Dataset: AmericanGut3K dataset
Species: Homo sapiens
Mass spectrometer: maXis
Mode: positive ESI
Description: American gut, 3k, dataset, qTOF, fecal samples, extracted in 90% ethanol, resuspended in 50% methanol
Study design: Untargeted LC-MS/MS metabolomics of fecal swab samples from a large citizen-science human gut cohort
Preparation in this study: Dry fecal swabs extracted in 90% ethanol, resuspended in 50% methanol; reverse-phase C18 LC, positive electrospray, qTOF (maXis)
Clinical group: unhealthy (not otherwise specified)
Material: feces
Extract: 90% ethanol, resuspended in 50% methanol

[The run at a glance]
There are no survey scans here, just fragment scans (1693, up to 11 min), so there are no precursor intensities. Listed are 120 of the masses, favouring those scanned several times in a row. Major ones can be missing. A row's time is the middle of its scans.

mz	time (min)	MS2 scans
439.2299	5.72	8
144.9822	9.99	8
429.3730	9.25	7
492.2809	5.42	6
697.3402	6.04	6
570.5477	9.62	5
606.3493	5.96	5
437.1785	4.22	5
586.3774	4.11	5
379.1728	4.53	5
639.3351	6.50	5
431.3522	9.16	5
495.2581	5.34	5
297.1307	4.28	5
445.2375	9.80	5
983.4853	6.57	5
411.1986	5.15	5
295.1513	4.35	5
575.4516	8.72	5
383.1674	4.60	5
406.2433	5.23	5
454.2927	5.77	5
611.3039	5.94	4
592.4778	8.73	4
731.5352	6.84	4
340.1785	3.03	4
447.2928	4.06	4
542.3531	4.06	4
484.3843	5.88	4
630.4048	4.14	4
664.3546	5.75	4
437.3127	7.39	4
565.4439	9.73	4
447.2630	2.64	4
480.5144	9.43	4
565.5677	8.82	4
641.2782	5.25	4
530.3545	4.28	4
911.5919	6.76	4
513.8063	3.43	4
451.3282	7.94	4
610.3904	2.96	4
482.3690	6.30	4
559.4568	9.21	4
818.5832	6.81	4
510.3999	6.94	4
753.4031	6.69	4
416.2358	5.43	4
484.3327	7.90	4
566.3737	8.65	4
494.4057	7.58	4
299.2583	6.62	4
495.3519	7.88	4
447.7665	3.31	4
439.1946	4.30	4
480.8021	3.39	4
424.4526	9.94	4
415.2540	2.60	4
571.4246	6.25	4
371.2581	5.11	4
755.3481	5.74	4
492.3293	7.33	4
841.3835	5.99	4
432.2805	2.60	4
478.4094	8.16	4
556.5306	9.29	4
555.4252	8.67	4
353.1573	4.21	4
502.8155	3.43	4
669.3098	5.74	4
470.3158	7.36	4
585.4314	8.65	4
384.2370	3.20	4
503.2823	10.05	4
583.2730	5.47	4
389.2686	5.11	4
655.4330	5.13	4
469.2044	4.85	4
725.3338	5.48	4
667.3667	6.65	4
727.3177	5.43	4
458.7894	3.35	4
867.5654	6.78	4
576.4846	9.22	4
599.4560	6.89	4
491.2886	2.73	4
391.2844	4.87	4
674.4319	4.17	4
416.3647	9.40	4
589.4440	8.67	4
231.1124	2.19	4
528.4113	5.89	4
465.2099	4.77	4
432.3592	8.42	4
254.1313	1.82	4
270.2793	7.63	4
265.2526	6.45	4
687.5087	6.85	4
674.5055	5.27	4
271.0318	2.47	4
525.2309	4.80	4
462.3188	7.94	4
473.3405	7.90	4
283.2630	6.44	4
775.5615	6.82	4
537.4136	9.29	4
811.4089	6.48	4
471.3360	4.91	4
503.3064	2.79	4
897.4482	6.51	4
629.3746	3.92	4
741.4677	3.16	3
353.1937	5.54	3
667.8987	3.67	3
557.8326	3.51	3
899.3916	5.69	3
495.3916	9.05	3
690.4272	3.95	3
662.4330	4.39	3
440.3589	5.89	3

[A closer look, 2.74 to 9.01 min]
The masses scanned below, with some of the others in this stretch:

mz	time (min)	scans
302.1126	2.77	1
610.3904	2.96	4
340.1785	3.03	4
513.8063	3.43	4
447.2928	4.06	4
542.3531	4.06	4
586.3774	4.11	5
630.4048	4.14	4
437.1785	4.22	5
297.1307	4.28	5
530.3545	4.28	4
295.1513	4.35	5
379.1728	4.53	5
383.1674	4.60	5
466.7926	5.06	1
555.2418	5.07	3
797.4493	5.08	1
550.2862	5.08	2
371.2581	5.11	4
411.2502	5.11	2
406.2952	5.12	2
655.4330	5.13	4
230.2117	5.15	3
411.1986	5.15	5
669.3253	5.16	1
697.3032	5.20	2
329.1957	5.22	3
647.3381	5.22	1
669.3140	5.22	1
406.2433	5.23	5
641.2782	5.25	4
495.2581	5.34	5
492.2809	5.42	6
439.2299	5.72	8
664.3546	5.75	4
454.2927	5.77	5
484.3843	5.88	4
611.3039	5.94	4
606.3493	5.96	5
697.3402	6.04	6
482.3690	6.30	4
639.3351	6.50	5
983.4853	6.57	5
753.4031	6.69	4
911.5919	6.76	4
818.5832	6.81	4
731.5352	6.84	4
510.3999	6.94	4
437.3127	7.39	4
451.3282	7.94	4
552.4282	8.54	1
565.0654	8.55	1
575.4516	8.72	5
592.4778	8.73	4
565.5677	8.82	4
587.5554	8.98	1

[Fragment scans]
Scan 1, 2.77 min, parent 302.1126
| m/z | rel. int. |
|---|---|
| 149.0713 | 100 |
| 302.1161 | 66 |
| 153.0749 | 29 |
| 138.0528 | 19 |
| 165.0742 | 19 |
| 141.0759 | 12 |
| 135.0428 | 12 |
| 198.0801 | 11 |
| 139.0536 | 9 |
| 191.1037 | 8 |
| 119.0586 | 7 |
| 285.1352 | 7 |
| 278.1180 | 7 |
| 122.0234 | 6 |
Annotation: Low-mass fragments fit 141.0759 C5H9N4O+. No confident formula. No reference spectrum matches.

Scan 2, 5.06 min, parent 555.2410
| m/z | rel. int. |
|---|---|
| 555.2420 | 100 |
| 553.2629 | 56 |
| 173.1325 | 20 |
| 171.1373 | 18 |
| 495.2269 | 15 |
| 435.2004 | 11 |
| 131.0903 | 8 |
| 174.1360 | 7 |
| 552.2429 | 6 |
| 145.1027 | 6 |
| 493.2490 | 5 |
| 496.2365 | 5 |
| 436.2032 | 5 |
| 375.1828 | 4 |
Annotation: Tentative composition C25H40NaO12+. This ion alone may not settle the call.

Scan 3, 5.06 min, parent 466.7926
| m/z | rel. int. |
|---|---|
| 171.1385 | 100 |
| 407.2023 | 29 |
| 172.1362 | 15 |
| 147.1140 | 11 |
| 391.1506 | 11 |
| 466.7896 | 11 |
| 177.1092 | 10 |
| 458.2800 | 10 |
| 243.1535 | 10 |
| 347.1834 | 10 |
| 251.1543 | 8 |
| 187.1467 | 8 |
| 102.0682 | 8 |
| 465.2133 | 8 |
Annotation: Low-mass fragments fit 171.1385 C10H19O2+. No confident formula. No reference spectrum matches.

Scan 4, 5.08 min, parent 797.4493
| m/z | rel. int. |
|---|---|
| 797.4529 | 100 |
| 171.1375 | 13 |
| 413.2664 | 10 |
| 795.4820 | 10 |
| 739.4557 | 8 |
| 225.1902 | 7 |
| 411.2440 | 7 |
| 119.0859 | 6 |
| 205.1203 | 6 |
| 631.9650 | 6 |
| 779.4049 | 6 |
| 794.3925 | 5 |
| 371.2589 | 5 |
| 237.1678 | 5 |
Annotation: The ion is C36H70NaO17+. This ion alone may not settle the call.

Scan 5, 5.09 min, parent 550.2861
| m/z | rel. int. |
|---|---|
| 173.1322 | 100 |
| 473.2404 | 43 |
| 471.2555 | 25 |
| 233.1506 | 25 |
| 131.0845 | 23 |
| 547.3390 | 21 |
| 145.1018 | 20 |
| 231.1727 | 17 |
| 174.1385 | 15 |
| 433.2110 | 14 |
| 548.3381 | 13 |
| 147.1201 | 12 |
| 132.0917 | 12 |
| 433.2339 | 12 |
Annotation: Tentative composition C25H44NO12+. A better scan would help confirm this. Estimated probability 0.85.
Assigned peaks: 471.2555 C24H39O9+ (loss of CH5NO3); 433.2110 C23H31NO7+•; 231.1727 C16H23O+; 173.1322 C13H17+; 145.1018 C11H13+; 131.0845 C10H11+

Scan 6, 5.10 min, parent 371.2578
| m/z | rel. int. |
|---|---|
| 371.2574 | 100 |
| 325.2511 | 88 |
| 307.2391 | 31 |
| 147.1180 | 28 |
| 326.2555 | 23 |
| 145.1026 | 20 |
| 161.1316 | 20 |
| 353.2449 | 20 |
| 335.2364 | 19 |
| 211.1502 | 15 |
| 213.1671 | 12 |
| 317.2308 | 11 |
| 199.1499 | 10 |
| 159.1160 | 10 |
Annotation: The ion is C24H35O3+. A better scan would help confirm this. Estimated probability 0.97.
Assigned peaks: 371.2574 precursor; 353.2449 C24H33O2+ (loss of H2O); 335.2364 C24H31O+ (loss of 2 H2O); 325.2511 C23H33O+ (loss of CH2O2); 161.1316 C12H17+; 159.1160 C12H15+

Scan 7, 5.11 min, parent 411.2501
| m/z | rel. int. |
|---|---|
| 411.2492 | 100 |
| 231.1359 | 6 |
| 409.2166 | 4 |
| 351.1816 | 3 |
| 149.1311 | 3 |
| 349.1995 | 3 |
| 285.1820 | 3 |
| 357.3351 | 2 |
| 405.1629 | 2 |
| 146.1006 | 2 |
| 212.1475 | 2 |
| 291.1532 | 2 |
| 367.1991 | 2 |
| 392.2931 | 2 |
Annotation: Tentative composition C24H36NaO4+. A better scan would help confirm this.

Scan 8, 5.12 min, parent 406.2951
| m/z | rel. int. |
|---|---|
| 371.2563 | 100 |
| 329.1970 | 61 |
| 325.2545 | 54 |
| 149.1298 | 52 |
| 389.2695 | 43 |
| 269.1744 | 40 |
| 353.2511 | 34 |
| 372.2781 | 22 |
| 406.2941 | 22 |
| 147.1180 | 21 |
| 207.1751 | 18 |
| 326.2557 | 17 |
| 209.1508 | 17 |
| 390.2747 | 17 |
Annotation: The ion is C24H40NO4+. A better scan would help confirm this.

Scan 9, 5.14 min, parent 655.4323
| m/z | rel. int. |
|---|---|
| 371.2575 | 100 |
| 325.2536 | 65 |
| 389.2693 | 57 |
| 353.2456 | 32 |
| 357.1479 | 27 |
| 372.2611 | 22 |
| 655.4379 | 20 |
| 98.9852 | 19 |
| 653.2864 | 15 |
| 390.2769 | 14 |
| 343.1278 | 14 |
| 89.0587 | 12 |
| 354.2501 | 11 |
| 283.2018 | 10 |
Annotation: Low-mass fragments fit 89.0587 C4H9O2+. No confident formula. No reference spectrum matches.

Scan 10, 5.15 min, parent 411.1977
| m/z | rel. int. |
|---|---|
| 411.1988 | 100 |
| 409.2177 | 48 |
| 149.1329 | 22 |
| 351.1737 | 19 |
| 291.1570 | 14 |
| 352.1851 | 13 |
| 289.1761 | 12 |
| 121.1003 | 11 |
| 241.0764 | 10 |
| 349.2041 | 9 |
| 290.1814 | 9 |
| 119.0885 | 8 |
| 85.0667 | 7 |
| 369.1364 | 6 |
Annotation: The ion is C19H32NaO8+. A better scan would help confirm this.

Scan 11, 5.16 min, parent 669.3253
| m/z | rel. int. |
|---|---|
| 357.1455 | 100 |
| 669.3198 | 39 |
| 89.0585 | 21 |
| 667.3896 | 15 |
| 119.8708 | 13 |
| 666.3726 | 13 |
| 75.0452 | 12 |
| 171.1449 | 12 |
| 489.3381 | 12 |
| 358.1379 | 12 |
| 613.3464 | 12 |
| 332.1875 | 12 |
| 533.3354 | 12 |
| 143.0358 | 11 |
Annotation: Tentative composition C35H50NaO11+. This ion alone may not settle the call. Estimated probability 0.63.
Assigned peaks: 669.3198 precursor; 489.3381 C33H45O3+ (loss of C2H5NaO8); 358.1379 C18H23NaO6+•; 89.0585 C4H9O2+

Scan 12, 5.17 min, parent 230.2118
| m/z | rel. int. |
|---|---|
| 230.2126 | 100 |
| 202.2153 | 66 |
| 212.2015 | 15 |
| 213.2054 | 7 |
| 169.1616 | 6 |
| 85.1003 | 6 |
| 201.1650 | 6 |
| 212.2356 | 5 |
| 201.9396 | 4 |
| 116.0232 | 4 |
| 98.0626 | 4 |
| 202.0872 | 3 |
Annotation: Ion C13H28NO2+, likely [M+H]+ of C13H27NO2; structure open. A better scan would help confirm this. Estimated probability 0.87.
Assigned peaks: 230.2126 precursor; 212.2015 C13H26NO+ (loss of H2O); 202.2153 C12H28NO+ (loss of CO); 85.1003 C6H13+ (loss of C7H15NO2)

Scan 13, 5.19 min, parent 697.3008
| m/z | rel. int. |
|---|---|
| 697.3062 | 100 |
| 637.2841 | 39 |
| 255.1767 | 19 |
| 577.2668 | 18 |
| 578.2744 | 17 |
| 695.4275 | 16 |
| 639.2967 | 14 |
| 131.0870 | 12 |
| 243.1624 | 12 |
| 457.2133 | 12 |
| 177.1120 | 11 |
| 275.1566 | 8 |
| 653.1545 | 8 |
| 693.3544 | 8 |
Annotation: Tentative composition C32H50NaO15+. A better scan would help confirm this.

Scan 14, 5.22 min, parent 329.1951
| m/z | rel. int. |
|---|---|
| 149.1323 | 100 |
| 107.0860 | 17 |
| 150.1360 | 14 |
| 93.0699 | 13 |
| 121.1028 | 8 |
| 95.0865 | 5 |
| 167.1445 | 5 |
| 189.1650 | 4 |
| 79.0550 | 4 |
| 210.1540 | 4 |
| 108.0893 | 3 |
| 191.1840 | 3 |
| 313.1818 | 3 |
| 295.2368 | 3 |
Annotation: Ion C17H29O6+, likely [M+H]+ of C17H28O6; structure open. A better scan would help confirm this. Estimated probability 0.88.
Assigned peaks: 149.1323 C11H17+ (loss of C6H12O6); 107.0860 C8H11+; 93.0699 C7H9+

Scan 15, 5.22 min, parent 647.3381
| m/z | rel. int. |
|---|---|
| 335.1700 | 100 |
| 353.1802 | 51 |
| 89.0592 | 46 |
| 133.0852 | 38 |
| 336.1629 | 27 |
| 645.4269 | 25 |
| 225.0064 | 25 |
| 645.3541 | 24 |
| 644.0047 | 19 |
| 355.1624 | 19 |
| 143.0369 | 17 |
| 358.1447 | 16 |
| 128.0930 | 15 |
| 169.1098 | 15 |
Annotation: Tentative composition C35H51O11+. A better scan would help confirm this.

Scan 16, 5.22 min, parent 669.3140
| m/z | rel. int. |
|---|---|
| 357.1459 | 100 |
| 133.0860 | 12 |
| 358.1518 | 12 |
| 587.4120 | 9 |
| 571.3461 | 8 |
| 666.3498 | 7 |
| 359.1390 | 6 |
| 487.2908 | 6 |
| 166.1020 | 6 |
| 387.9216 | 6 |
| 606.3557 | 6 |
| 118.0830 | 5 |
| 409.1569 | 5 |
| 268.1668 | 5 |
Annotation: Tentative composition C31H50NaO14+. A better scan would help confirm this. Estimated probability 0.55.
Assigned peaks: 487.2908 C25H43O9+ (loss of C6H7NaO5); 409.1569 C13H29O14+

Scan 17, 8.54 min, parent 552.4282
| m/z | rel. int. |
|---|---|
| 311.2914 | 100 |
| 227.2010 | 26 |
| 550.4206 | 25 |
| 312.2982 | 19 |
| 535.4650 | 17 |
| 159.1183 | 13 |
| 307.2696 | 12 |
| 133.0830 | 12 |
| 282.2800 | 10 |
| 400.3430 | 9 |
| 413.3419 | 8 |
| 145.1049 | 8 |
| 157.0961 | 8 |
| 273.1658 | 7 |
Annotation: No confident formula. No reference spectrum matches.

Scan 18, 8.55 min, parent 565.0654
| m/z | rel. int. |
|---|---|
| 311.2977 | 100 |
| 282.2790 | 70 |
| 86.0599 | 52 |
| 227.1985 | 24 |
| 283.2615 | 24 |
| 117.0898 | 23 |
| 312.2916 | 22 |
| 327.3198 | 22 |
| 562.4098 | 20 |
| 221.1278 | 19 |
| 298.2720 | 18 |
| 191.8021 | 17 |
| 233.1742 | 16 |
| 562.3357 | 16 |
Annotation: Low-mass fragments fit 86.0599 C4H8NO+. No confident formula. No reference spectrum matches.

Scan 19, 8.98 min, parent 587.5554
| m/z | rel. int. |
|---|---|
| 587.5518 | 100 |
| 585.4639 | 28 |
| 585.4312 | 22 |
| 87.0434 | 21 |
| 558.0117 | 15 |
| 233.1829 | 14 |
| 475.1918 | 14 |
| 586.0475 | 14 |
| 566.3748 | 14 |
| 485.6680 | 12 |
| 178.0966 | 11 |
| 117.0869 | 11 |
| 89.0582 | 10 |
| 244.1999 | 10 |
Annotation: Low-mass fragments fit 87.0434 C4H7O2+. No confident formula. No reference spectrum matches.

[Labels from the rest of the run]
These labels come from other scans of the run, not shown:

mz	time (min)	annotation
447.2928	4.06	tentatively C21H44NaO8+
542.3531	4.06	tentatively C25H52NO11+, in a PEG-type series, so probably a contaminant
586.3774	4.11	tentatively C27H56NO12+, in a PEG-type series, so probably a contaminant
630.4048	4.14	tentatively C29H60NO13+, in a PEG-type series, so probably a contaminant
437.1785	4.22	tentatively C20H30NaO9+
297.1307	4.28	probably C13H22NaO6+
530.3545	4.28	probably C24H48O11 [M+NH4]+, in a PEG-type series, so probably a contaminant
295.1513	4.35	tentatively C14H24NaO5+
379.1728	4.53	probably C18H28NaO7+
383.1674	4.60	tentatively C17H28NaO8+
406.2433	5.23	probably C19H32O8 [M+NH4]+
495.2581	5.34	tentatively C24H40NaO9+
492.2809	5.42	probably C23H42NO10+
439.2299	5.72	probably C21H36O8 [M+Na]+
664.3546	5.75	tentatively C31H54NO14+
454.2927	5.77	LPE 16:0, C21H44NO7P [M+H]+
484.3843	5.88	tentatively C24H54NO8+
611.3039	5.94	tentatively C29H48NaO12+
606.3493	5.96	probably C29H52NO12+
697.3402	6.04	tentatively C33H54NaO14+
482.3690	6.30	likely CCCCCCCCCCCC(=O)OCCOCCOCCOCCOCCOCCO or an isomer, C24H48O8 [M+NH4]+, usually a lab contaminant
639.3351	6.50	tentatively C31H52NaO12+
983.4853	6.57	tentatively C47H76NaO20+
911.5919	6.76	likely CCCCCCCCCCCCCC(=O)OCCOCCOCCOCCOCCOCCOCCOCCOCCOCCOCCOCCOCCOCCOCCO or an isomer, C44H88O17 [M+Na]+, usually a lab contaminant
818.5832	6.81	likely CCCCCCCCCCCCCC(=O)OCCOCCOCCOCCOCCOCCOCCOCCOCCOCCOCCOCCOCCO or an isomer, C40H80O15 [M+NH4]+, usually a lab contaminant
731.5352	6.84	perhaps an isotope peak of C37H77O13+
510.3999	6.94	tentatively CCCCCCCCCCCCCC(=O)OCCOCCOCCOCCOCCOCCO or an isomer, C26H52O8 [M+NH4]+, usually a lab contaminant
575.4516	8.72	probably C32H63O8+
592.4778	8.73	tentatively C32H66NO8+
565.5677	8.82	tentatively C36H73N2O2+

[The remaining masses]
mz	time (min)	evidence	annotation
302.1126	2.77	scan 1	unassigned
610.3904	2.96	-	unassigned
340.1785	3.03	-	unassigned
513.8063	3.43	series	likely a PEG-type polymer or detergent, one of a series with steps of C2H4O
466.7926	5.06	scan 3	unassigned
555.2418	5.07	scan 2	tentatively C25H40NaO12+
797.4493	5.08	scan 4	probably C36H70NaO17+
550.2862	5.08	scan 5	tentatively C25H44NO12+
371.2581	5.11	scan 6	probably C24H35O3+
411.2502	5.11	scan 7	tentatively C24H36NaO4+
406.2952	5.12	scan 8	probably C24H40NO4+
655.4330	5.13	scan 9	unassigned
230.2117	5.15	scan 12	probably C13H27NO2 [M+H]+
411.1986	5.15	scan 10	probably C19H32NaO8+
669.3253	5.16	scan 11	tentatively C35H50NaO11+
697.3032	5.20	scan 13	tentatively C32H50NaO15+
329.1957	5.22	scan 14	probably C17H28O6 [M+H]+
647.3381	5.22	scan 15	tentatively C35H51O11+
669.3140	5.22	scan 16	tentatively C31H50NaO14+
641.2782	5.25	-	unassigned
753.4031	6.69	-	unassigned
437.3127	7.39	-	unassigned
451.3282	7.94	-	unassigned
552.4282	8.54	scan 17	unassigned
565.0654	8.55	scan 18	unassigned
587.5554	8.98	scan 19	unassigned